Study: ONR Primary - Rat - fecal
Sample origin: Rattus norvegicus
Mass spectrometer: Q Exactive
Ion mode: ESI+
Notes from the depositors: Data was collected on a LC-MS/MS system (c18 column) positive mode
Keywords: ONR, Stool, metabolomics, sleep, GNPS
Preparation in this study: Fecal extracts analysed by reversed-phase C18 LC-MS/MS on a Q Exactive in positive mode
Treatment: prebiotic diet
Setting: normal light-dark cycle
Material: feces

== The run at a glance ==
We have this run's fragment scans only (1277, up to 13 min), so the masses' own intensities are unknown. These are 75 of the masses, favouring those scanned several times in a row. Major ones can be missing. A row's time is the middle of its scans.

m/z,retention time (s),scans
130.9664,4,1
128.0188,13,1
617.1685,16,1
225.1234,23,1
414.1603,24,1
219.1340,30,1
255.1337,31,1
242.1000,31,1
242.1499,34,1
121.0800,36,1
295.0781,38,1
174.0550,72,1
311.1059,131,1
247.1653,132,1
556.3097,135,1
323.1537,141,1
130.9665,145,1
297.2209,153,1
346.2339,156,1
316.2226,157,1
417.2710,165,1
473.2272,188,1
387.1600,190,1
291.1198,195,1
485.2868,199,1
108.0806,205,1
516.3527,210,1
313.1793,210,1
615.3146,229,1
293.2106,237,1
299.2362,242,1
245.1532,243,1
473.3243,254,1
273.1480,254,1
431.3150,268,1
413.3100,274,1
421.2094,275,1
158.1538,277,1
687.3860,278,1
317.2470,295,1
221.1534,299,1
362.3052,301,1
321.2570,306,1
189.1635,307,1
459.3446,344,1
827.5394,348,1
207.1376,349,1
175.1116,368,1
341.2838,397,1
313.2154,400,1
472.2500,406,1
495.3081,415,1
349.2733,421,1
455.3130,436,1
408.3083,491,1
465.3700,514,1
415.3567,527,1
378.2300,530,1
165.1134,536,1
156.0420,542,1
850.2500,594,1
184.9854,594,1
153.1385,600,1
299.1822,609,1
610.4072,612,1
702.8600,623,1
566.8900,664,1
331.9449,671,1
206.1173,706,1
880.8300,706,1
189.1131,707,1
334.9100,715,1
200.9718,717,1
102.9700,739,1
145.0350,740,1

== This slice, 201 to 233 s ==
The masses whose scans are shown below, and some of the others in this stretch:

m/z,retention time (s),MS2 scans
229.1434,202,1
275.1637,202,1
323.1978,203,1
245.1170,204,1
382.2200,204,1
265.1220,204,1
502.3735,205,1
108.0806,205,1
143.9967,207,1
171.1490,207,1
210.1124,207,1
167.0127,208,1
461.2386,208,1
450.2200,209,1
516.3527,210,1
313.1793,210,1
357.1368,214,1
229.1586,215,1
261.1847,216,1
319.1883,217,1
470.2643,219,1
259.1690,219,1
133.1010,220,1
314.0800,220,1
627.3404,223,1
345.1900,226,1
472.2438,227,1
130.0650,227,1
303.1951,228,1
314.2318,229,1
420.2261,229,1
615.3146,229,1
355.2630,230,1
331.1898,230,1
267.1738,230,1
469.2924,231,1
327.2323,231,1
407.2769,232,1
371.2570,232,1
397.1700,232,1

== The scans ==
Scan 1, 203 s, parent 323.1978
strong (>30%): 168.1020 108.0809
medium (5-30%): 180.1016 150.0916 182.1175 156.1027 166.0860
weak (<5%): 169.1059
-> By mass alone: 156.1027 C8H14NO2+, 150.0916 C9H12NO+, 108.0809 C7H10N+.

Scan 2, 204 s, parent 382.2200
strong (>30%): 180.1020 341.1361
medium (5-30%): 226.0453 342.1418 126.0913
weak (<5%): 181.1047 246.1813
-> Best ion formula, uncertain: C20H32NO6+. A better scan would help confirm this.

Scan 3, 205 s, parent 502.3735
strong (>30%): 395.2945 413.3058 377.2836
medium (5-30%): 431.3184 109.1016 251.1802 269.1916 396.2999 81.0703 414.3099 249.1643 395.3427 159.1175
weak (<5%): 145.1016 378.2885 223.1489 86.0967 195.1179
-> Ion C27H52NO7+, likely [M+NH4]+ of C27H48O7; structure open. Some main peaks are unassigned, so the spectrum may be mixed.

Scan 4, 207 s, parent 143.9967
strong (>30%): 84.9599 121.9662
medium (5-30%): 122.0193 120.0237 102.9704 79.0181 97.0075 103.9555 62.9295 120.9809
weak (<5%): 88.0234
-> Likely inorganic or metal-containing ion. A better scan would help confirm this. Confidence 0.78.

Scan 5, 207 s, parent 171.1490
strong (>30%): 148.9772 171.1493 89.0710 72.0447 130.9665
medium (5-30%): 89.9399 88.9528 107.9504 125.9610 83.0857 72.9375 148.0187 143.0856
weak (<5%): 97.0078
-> Best ion formula, uncertain: C9H19N2O+.

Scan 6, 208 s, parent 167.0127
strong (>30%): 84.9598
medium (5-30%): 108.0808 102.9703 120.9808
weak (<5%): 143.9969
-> Likely inorganic or metal-containing ion. Confidence 0.80.

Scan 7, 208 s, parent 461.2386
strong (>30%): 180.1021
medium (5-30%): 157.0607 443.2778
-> By mass alone: 157.0607 C6H9N2O3+. Tentative formulas, best first: C23H33N4O6+ 0.32.

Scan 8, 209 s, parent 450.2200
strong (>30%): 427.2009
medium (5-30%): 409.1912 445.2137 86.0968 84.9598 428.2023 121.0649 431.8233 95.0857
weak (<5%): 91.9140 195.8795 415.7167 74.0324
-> By mass alone: 121.0649 C8H9O+, 95.0857 C7H11+, 86.0968 C5H12N+.

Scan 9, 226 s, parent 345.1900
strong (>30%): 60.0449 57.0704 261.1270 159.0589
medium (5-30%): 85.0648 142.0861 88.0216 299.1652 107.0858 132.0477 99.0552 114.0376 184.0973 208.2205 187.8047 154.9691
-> By mass alone: 107.0858 C8H11+, 99.0552 C4H7N2O+, 85.0648 C5H9O+, 60.0449 C2H6NO+, 57.0704 C4H9+.

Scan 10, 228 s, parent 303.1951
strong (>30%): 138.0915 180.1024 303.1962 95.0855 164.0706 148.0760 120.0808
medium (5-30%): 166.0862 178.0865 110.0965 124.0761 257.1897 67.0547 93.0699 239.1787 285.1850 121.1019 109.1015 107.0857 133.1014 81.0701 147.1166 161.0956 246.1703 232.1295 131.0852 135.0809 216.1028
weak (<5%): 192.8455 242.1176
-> Mass differences fit CH2O2 to 257.1897. By mass alone: 147.1166 C11H15+, 138.0915 C8H12NO+, 135.0809 C9H11O+, 133.1014 C10H13+, 131.0852 C10H11+, 124.0761 C7H10NO+, 121.1019 C9H13+, 110.0965 C7H12N+, 109.1015 C8H13+, 107.0857 C8H11+, 95.0855 C7H11+, 93.0699 C7H9+, 81.0701 C6H9+, 67.0547 C5H7+.

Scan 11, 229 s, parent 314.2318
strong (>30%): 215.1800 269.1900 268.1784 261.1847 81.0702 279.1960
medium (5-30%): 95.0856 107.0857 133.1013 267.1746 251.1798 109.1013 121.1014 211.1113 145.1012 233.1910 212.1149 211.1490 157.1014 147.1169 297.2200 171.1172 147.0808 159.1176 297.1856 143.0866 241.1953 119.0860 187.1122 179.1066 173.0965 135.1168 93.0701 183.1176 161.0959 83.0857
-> Ion C17H32NO4+, likely [M+NH4]+ of C17H28O4; structure open. Confidence 0.86.
Peaks: 81.0702: C6H9+; 83.0857: C6H11+; 93.0701: C7H9+; 95.0856: C7H11+; 107.0857: C8H11+; 109.1013: C8H13+; 119.0860: C9H11+; 121.1014: C9H13+; 133.1013: C10H13+; 135.1168: C10H15+; 143.0866: C11H11+; 145.1012: C11H13+; 147.0808: C10H11O+; 147.1169: C11H15+; 157.1014: C12H13+; 159.1176: C12H15+; 161.0959: C11H13O+; 171.1172: C13H15+; 183.1176: C14H15+; 211.1490: C16H19+; 215.1800: C16H23+; 233.1910: C16H25O+; 261.1847: C17H25O2+ (loss of 2 H2O + NH3); 279.1960: C17H27O3+ (loss of H2O + NH3)

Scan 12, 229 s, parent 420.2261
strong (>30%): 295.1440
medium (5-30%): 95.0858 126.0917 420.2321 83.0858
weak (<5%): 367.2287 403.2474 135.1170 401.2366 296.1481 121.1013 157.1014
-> Best ion formula, uncertain: C25H30N3O3+. Confidence 0.71.
Peaks: 83.0858: C6H11+; 95.0858: C7H11+; 121.1013: C9H13+; 126.0917: C7H12NO+; 135.1170: C10H15+; 157.1014: C12H13+; 295.1440: C18H19N2O2+; 420.2321: precursor

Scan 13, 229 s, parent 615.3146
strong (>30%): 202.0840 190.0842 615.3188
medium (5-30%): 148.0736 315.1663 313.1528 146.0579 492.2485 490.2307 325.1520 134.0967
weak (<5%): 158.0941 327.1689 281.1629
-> Tentatively Urobilinogen, CCC1=C(C)C(Cc2[nH]c(Cc3[nH]c(CC4NC(=O)C(C)=C4CC)c(C)c3CCC(=O)O)c(CCC(=O)O)c2C)NC1=O (C33H44N4O6, [M+Na]+). Confidence 0.68. Likely class: Tetrapyrroles and derivatives.
Candidates for C33H44N4O6 [M+Na]+, with the chance of each: Urobilinogen, CCC1=C(C)C(Cc2[nH]c(Cc3[nH]c(CC4NC(=O)C(C)=C4CC)c(C)c3CCC(=O)O)c(CCC(=O)O)c2C)NC1=O, p=68%; CCC1=C(C)C(Cc2[nH]c(Cc3[nH]c(CC4NC(=O)C(CC)=C4C)c(C)c3CCC(=O)O)c(CCC(=O)O)c2C)NC1=O, p=8%; something else, p=24%
Peaks: 134.0967: C9H12N+; 146.0579: C7H9NNaO+; 148.0736: C7H11NNaO+; 158.0941: C9H13NNa+; 190.0842: C9H13NNaO2+; 202.0840: C10H13NNaO2+; 281.1629: C16H22N2NaO+; 313.1528: C16H22N2NaO3+; 315.1663: C13H23N4O5+; 327.1689: C17H24N2NaO3+; 490.2307: C26H33N3NaO5+; 615.3188: precursor

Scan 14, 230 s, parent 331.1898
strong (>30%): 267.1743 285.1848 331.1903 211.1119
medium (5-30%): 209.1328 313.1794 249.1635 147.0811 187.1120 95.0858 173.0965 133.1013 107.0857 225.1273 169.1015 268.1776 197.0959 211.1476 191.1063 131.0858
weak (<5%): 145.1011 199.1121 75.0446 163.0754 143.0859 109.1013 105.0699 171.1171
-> [M+H]+ of C20H26O4; a weak lead is 15-Hydroxy-7-oxodehydroabietic acid, CC(C)(O)c1ccc2c(c1)C(=O)CC1C(C)(C(=O)O)CCCC21C or something close to it. Confidence 0.66. Likely class: Prenol lipids.
Candidates for C20H26O4 [M+H]+, with the chance of each: 15-Hydroxy-7-oxodehydroabietic acid, CC(C)(O)c1ccc2c(c1)C(=O)CC1C(C)(C(=O)O)CCCC21C, p=24%; C=C(CO)c1ccc2c(c1)C(O)CC1C(C)(C(=O)O)CCCC21C, p=12%; something else, p=64%
Peaks: 75.0446: C3H7O2+; 95.0858: C7H11+; 105.0699: C8H9+; 107.0857: C8H11+; 109.1013: C8H13+; 131.0858: C10H11+; 133.1013: C10H13+; 143.0859: C11H11+; 145.1011: C11H13+; 147.0811: C10H11O+; 163.0754: C10H11O2+; 169.1015: C13H13+; 171.1171: C13H15+; 173.0965: C12H13O+; 187.1120: C13H15O+; 191.1063: C12H15O2+; 197.0959: C14H13O+; 199.1121: C14H15O+; 209.1328: C16H17+; 211.1119: C15H15O+; 211.1476: C16H19+; 225.1273: C16H17O+; 249.1635: C19H21+; 267.1743: C19H23O+ (loss of CH2O2 + H2O); 285.1848: C19H25O2+ (loss of CH2O2); 313.1794: C20H25O3+ (loss of H2O); 331.1903: precursor

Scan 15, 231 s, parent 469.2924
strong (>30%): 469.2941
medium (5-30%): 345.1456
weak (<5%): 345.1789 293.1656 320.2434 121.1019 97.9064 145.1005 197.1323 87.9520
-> Ion formula C27H42NaO5+; adduct and structure open. Another ion of the same compound would help confirm this.

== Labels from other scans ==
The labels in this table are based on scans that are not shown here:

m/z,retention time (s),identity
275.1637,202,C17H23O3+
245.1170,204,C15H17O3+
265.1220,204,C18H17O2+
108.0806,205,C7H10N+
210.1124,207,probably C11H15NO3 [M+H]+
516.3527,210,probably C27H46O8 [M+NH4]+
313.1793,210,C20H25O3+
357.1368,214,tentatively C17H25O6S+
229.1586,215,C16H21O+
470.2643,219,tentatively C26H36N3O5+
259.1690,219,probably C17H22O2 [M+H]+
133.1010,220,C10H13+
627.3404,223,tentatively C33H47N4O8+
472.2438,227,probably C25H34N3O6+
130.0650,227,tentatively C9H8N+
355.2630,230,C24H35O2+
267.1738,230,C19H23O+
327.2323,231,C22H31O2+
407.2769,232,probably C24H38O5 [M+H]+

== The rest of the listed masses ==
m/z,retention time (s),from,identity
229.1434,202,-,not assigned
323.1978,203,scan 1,not assigned
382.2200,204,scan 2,tentatively C20H32NO6+
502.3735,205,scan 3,probably C27H48O7 [M+NH4]+ (the spectrum may be mixed)
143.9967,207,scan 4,probably an inorganic or metal-containing ion
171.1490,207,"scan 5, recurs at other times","tentatively C9H19N2O+ (perhaps background, or a peak's tail)"
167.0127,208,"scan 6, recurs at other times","probably an inorganic or metal-containing ion (perhaps background, or a peak's tail)"
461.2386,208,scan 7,not assigned
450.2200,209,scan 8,not assigned
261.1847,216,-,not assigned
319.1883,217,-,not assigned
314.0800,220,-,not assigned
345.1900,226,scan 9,not assigned
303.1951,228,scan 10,not assigned
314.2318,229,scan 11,probably C17H28O4 [M+NH4]+
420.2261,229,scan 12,tentatively C25H30N3O3+
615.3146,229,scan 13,"tentatively Urobilinogen, C33H44N4O6 [M+Na]+"
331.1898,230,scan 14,"tentatively 15-Hydroxy-7-oxodehydroabietic acid or an isomer, C20H26O4 [M+H]+"
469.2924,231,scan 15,probably C27H42NaO5+
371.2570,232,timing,probably [M+H-2H2O]+ of the molecule that gives 407.2769 (C24H38O5)
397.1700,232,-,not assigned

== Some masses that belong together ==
- At 232 s, 2 masses probably come from one molecule, C24H38O5: 407.2769 [M+H]+ and 371.2570 [M+H-2H2O]+.